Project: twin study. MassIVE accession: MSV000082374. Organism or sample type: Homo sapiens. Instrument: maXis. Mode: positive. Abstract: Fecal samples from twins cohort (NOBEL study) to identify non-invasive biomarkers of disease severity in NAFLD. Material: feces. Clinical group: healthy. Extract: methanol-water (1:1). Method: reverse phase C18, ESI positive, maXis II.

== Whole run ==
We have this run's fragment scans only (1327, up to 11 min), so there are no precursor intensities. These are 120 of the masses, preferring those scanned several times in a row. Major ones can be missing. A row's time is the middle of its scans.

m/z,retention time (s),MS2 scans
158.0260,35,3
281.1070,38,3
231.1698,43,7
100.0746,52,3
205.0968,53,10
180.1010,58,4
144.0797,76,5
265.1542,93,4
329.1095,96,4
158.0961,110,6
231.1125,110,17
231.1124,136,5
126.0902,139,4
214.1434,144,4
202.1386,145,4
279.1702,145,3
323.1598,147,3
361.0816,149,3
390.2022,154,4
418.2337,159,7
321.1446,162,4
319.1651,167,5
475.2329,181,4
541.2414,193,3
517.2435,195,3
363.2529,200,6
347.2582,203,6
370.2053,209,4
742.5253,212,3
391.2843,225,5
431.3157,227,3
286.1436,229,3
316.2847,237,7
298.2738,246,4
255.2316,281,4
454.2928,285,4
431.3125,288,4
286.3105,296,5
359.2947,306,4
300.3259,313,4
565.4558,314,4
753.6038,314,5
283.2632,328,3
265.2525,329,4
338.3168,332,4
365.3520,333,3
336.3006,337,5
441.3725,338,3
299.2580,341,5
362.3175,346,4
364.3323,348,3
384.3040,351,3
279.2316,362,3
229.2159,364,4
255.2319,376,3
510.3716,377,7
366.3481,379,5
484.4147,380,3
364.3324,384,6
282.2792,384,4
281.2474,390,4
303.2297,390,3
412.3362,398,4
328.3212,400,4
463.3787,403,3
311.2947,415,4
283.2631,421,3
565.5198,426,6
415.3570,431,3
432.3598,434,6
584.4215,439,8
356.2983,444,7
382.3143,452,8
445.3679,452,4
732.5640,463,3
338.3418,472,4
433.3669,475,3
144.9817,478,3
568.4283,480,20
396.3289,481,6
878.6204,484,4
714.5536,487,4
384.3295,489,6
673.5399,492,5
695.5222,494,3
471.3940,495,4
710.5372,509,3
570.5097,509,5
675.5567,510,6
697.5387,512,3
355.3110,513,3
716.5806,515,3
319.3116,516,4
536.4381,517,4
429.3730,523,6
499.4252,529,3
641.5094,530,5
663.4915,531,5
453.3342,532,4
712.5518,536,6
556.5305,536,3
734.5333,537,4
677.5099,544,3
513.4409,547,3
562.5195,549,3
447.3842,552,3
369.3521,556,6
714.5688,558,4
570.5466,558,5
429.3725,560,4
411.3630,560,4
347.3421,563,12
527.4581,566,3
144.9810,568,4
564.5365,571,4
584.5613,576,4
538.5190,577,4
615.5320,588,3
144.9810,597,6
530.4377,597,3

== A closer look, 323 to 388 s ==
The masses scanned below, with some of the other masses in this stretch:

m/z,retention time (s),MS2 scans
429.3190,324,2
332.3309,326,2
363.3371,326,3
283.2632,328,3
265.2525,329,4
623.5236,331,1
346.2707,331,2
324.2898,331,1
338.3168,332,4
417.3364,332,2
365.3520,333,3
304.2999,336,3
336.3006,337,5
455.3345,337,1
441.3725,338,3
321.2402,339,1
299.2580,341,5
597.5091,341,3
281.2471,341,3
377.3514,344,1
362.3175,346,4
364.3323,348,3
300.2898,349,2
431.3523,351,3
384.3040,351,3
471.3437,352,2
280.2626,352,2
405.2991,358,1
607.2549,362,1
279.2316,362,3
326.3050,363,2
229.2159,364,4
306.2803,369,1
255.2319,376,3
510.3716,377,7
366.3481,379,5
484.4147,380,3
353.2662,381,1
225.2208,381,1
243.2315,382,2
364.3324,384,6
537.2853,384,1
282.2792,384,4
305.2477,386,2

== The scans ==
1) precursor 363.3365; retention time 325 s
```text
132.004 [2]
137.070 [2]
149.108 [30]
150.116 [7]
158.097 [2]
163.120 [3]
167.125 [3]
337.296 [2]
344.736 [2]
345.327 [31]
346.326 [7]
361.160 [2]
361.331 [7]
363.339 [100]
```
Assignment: Low-mass fragments fit 137.070 C7H9N2O+. Formula: undetermined. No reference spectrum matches.

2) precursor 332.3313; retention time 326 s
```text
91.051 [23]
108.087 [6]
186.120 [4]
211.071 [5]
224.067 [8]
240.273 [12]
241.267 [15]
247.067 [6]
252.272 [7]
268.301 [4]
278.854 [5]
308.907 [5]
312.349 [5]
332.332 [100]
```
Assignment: Neutral losses: C3H9NO2 to 241.267. Formula: undetermined. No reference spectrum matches.

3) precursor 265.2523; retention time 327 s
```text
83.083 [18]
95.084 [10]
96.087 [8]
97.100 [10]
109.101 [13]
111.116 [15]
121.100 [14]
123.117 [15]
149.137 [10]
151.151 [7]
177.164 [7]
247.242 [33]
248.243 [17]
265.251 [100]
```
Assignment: Composition C18H33O+; not identified further.

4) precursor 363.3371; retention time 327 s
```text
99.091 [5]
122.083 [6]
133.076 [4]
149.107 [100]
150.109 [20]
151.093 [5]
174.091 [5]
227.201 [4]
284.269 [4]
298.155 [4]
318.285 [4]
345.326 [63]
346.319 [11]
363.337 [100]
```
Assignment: Neutral losses: H2O to 345.326. Tentative formulas, best first: C23H43N2O+, score 0.95. The first would be C23H42N2O as [M+H]+. Under C23H43N2O+: assigned ions: 345.326 C23H41N2+, 149.107 C9H13N2+, 133.076 C8H9N2+, 99.091 C5H11N2+. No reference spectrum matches.

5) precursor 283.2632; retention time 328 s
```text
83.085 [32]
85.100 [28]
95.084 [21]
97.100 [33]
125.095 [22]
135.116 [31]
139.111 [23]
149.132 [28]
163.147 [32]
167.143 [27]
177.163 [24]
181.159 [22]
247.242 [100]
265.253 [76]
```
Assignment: C18H35O2+; most likely C18H34O2 as [M+H]+. No structure assigned. (p = 0.94).
Peak assignments:
  83.085 = C6H11+
  85.100 = C6H13+
  95.084 = C7H11+
  97.100 = C7H13+
  125.095 = C8H13O+
  135.116 = C10H15+
  139.111 = C9H15O+
  149.132 = C11H17+
  167.143 = C11H19O+
  181.159 = C12H21O+
  247.242 = C18H31+

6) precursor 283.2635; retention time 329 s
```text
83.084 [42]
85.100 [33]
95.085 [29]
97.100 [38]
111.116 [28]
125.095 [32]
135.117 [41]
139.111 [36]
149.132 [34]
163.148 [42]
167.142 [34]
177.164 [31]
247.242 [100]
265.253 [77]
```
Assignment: Composition C18H35O2+; not identified further. (p = 1.00).
Peak assignments:
  83.084 = C6H11+
  95.085 = C7H11+
  97.100 = C7H13+
  111.116 = C8H15+
  125.095 = C8H13O+
  135.117 = C10H15+
  139.111 = C9H15O+
  149.132 = C11H17+
  167.142 = C11H19O+
  247.242 = C18H31+

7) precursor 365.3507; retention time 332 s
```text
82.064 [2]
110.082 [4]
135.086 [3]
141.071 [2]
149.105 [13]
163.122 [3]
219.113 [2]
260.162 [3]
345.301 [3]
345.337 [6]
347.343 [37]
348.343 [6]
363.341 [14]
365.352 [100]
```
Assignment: Composition C23H45N2O+; not identified further. A better scan would help confirm this.

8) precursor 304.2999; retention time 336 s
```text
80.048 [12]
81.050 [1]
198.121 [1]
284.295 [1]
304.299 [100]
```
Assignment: Composition C21H38N+; not identified further. (p = 1.00).
Peak assignments:
  80.048 = C5H6N+
  304.299 = C21H38N+ (precursor)

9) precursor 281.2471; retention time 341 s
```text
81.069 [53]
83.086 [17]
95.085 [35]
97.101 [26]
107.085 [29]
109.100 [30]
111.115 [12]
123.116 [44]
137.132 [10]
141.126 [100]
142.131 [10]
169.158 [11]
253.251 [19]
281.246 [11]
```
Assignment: Composition C18H33O2+; not identified further. (p = 1.00).
Peak assignments:
  81.069 = C6H9+
  83.086 = C6H11+
  95.085 = C7H11+
  97.101 = C7H13+
  107.085 = C8H11+
  109.100 = C8H13+
  111.115 = C8H15+
  123.116 = C9H15+
  137.132 = C10H17+
  141.126 = C9H17O+
  169.158 = C11H21O+
  253.251 = C17H33O+
  281.246 = C18H33O2+ (precursor)

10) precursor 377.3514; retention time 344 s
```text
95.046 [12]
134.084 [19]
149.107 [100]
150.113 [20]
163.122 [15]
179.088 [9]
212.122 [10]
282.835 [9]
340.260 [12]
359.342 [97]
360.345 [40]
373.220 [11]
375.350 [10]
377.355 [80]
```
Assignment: Low-mass fragments fit 163.122 C10H15N2+, 149.107 C9H13N2+. Formula: undetermined. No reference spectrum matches.

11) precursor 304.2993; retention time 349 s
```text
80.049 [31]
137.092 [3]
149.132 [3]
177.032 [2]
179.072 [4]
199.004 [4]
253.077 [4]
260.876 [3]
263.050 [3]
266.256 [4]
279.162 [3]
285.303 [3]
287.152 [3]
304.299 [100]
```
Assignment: Composition C21H38N+; not identified further. (p = 0.96). Likely class: Pyridines and derivatives.
Peak assignments:
  80.049 = C5H6N+
  149.132 = C11H17+
  304.299 = C21H38N+ (precursor)
Possible structures for C21H38N [M]+ (probability):
  Cetylpyridinium, CCCCCCCCCCCCCCCC[n+]1ccccc1, p=0.33
  1-(3-methylpentadecyl)pyridin-1-ium, CCCCCCCCCCCCC(C)CC[n+]1ccccc1, p=0.04
  other, p=0.63

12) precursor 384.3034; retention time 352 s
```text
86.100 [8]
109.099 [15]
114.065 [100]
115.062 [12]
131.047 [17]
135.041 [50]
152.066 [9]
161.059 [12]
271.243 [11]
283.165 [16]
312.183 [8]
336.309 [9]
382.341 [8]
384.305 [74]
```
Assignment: Low-mass fragments fit 114.065 C4H8N3O+. Formula: undetermined. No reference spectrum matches.

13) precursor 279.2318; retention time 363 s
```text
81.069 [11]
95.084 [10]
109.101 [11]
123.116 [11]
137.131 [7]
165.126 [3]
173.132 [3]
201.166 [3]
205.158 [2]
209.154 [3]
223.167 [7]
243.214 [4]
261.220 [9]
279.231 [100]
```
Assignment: Probably FA 18:3, C18H30O2, as [M+H]+. (p = 0.79).
Peak assignments:
  81.069 = C6H9+
  95.084 = C7H11+
  109.101 = C8H13+
  123.116 = C9H15+
  137.131 = C10H17+
  165.126 = C11H17O+
  205.158 = C14H21O+
  223.167 = C14H23O2+
  261.220 = C18H29O+
  279.231 = C18H31O2+ (precursor)

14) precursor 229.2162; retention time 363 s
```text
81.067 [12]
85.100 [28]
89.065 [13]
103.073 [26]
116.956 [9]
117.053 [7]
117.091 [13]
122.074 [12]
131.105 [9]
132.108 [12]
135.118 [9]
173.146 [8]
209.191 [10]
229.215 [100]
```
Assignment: C14H29O2+; most likely C14H28O2 as [M+H]+. No structure assigned.

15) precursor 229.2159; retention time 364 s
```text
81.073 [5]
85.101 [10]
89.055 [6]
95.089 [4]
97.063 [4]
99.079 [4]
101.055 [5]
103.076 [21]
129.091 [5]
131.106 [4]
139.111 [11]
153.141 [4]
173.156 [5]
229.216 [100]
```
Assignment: Low-mass fragments fit 85.101 C6H13+. Formula: undetermined. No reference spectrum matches.

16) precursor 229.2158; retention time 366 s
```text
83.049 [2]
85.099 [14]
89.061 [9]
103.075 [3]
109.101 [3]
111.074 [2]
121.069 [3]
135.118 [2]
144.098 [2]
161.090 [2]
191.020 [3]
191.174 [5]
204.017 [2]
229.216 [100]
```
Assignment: C14H29O2+; most likely C14H28O2 as [M+H]+. No structure assigned.

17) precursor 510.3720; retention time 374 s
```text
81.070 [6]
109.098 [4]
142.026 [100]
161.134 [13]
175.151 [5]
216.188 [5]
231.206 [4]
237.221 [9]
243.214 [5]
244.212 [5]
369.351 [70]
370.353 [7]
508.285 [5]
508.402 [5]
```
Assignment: Tentatively CC(C)CCCC(C)C1CCC2C3CC=C4CC(OP(=O)(O)OCCN)CCC4(C)C3CCC12C or a related isomer (C29H52NO4P, [M+H]+). A better scan would help confirm this. (p = 0.69).
Peak assignments:
  81.070 = C6H9+
  142.026 = C2H9NO4P+
  369.351 = C27H45+
Possible structures (probability):
  CC(C)CCCC(C)C1CCC2C3CC=C4CC(OP(=O)(O)OCCN)CCC4(C)C3CCC12C as [M+H]+, p=0.28
  CC(C)CCCC(C)C1CCC2C3CC=C4CC(OP5(=O)OCCO5)CCC4(C)C3CCC12C as [M+NH4]+, p=0.06
  other, p=0.66

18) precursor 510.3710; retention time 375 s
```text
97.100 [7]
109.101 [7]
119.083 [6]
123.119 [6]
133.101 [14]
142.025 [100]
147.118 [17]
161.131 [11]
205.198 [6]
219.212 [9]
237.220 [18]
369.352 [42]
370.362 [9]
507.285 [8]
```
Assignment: Tentatively CC(C)CCCC(C)C1CCC2C3CC=C4CC(OP(=O)(O)OCCN)CCC4(C)C3CCC12C or a related isomer (C29H52NO4P, [M+H]+). A better scan would help confirm this. (p = 0.69).
Peak assignments:
  97.100 = C7H13+
  109.101 = C8H13+
  133.101 = C10H13+
  142.025 = C2H9NO4P+
  161.131 = C12H17+
  237.220 = C16H29O+
Possible structures (probability):
  CC(C)CCCC(C)C1CCC2C3CC=C4CC(OP(=O)(O)OCCN)CCC4(C)C3CCC12C as [M+H]+, p=0.20
  CC(C)CCCC(C)C1CCC2C3CC=C4CC(OP5(=O)OCCO5)CCC4(C)C3CCC12C as [M+NH4]+, p=0.06
  other, p=0.74

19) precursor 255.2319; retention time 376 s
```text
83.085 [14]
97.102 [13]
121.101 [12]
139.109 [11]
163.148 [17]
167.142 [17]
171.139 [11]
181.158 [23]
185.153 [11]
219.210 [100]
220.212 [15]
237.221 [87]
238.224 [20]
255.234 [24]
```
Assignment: Composition C16H31O2+; not identified further. (p = 1.00).
Peak assignments:
  83.085 = C6H11+
  121.101 = C9H13+
  167.142 = C11H19O+
  181.158 = C12H21O+
  185.153 = C11H21O2+
  219.210 = C16H27+
  237.221 = C16H29O+

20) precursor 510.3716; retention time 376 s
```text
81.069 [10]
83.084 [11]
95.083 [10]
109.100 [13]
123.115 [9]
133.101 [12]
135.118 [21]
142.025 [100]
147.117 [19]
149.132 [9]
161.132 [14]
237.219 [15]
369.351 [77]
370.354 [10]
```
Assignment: [M+H]+ of C29H52NO4P; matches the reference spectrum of CC(C)CCCC(C)C1CCC2C3CC=C4CC(OP(=O)(O)OCCN)CCC4(C)C3CCC12C.
Peak assignments:
  81.069 = C6H9+
  83.084 = C6H11+
  109.100 = C8H13+
  133.101 = C10H13+
  142.025 = C2H9NO4P+
  147.117 = C11H15+
  149.132 = C11H17+
  161.132 = C12H17+
  369.351 = C27H45+

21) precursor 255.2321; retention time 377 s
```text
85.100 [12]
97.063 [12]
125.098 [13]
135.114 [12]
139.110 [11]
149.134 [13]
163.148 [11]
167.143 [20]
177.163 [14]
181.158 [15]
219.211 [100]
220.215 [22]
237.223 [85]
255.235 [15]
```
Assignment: Composition C16H31O2+; not identified further. A better scan would help confirm this.

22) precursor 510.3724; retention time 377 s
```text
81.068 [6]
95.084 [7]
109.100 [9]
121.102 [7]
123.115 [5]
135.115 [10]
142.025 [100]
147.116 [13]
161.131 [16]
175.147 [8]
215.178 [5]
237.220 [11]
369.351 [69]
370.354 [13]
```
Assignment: [M+H]+ of C29H52NO4P; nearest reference CC(C)CCCC(C)C1CCC2C3CC=C4CC(OP(=O)(O)OCCN)CCC4(C)C3CCC12C, or a close isomer.
Peak assignments:
  95.084 = C7H11+
  109.100 = C8H13+
  123.115 = C9H15+
  135.115 = C10H15+
  142.025 = C2H9NO4P+
  147.116 = C11H15+
  161.131 = C12H17+
  175.147 = C13H19+
  215.178 = C16H23+

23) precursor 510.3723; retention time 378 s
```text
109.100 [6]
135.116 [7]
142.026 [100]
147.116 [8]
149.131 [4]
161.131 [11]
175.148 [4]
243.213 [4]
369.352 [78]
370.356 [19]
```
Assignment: Likely CC(C)CCCC(C)C1CCC2C3CC=C4CC(OP(=O)(O)OCCN)CCC4(C)C3CCC12C or a close isomer (C29H52NO4P, [M+H]+). (p = 0.76).
Peak assignments:
  109.100 = C8H13+
  135.116 = C10H15+
  142.026 = C2H9NO4P+
  147.116 = C11H15+
  149.131 = C11H17+
  161.131 = C12H17+
Possible structures for C29H52NO4P [M+H]+ (probability):
  CC(C)CCCC(C)C1CCC2C3CC=C4CC(OP(=O)(O)OCCN)CCC4(C)C3CCC12C, p=0.35
  other, p=0.65

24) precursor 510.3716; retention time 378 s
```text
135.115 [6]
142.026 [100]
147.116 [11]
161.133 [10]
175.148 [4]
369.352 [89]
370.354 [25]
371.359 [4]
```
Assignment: Composition C29H53NO4P+; not identified further. A better scan would help confirm this.

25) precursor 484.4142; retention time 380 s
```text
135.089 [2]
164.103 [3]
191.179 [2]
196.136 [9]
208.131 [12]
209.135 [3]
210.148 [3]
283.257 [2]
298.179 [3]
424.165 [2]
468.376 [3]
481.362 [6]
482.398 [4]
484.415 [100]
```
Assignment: Formula: undetermined. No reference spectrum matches.

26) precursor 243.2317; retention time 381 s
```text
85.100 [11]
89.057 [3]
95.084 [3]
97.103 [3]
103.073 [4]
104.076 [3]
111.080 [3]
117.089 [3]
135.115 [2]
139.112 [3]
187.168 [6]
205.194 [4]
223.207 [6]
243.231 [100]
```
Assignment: Neutral losses: C4H8 to 187.168. Low-mass fragments fit 85.100 C6H13+. Formula: undetermined. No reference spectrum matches.

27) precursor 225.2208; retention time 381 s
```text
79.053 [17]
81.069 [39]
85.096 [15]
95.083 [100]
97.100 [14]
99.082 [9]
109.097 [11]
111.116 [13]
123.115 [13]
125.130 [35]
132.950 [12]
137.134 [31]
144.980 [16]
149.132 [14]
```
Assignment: Composition C15H29O+; not identified further. This ion alone may not settle the call. Much of the strong signal is not assigned to this ion.

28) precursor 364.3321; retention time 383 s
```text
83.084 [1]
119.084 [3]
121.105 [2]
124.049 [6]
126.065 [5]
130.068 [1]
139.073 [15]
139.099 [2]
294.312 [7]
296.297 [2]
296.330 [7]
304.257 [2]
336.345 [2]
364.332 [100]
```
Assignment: Best ion formula, uncertain: C22H42N3O+. (p = 0.55).
Peak assignments:
  126.065 = C5H8N3O+
  139.073 = C6H9N3O+•
  294.312 = C20H40N+
  296.330 = C20H42N+
  364.332 = C22H42N3O+ (precursor)

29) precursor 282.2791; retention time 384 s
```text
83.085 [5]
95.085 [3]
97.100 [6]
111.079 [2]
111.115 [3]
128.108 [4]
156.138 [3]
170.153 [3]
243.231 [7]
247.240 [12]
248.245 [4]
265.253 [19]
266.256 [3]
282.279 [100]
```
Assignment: Composition C18H36NO+; not identified further.

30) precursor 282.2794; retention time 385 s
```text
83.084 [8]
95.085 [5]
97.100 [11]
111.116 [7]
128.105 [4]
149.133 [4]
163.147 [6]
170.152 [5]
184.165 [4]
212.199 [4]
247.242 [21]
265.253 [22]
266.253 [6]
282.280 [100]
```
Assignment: Neutral losses: H2O + NH3 to 247.242. Low-mass fragments fit 111.116 C8H15+, 97.100 C7H13+, 95.085 C7H11+, 83.084 C6H11+. Formula: undetermined. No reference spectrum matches.

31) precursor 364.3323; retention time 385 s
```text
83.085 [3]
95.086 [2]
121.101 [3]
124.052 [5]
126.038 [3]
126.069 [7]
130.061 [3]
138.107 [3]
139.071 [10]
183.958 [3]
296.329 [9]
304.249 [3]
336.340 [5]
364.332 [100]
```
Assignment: Low-mass fragments fit 121.101 C9H13+, 95.086 C7H11+, 83.085 C6H11+. Formula: undetermined. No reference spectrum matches.

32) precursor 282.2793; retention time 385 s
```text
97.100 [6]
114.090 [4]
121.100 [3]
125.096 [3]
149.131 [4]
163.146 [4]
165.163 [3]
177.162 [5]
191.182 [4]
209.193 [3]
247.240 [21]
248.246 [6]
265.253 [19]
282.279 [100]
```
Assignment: Neutral losses: H2O + NH3 to 247.240. Low-mass fragments fit 165.163 C12H21+, 125.096 C8H13O+. Formula: undetermined. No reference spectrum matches.

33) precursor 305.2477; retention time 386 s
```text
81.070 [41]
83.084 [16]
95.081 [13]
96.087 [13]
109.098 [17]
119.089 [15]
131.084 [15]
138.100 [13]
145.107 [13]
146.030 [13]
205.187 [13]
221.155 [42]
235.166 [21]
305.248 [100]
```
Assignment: Best ion formula, uncertain: C20H33O2+.

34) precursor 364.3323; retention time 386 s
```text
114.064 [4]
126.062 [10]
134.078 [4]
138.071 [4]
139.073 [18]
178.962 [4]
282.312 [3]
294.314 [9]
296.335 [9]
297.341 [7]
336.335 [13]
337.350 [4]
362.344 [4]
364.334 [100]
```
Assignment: Neutral losses: CO to 336.335. Formula: undetermined. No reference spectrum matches.

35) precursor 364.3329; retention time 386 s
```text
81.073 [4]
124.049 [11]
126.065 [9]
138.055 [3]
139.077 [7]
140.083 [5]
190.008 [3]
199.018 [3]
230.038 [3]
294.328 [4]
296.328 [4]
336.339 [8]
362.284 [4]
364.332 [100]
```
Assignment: Low-mass fragments fit 138.055 C7H8NO2+, 126.065 C5H8N3O+, 124.049 C5H6N3O+. Formula: undetermined. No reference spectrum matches.

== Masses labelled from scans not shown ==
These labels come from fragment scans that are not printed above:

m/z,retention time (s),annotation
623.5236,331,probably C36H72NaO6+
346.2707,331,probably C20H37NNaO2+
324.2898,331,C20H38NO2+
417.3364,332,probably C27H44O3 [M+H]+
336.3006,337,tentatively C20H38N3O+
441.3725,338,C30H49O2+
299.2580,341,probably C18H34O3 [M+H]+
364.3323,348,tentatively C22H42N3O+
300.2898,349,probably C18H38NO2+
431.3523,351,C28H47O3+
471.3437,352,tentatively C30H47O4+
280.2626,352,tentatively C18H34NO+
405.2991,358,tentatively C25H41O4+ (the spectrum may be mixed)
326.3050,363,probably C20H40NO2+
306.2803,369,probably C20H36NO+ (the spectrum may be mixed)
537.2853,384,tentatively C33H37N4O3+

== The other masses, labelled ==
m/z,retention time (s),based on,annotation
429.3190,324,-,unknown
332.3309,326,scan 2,unknown
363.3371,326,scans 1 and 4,unknown
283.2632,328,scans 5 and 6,probably C18H34O2 [M+H]+
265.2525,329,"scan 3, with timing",probably [M+H-H2O]+ of the molecule that gives 283.2632 (C18H34O2)
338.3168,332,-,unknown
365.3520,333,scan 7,probably C23H45N2O+
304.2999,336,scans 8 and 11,C21H38N+
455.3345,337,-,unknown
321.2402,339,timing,probably [M+Na]+ of the molecule that gives 299.2580 (C18H34O3)
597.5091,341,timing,probably [2M+H]+ of the molecule that gives 299.2580 (C18H34O3)
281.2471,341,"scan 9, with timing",probably [M+H-H2O]+ of the molecule that gives 299.2580 (C18H34O3)
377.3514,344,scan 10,unknown
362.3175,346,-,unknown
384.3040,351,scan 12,unknown
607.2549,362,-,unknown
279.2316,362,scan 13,"likely FA 18:3, C18H30O2 [M+H]+"
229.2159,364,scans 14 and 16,probably C14H28O2 [M+H]+
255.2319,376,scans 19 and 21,C16H31O2+
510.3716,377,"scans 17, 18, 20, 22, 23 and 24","putatively CC(C)CCCC(C)C1CCC2C3CC=C4CC(OP(=O)(O)OCCN)CCC4(C)C3CCC12C, C29H52NO4P [M+H]+"
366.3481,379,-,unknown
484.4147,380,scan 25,unknown
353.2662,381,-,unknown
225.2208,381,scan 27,probably C15H29O+ (the spectrum may be mixed)
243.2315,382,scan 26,unknown
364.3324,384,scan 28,tentatively C22H42N3O+
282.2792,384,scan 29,probably C18H36NO+
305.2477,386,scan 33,tentatively C20H33O2+

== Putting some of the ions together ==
- At 328 s, 2 masses probably come from one molecule, C18H34O2: 283.2632 [M+H]+ and 265.2525 [M+H-H2O]+.
- At 341 s, 4 masses probably come from one molecule, C18H34O3: 299.2580 [M+H]+, 321.2402 [M+Na]+, 281.2471 [M+H-H2O]+ and 597.5091 [2M+H]+.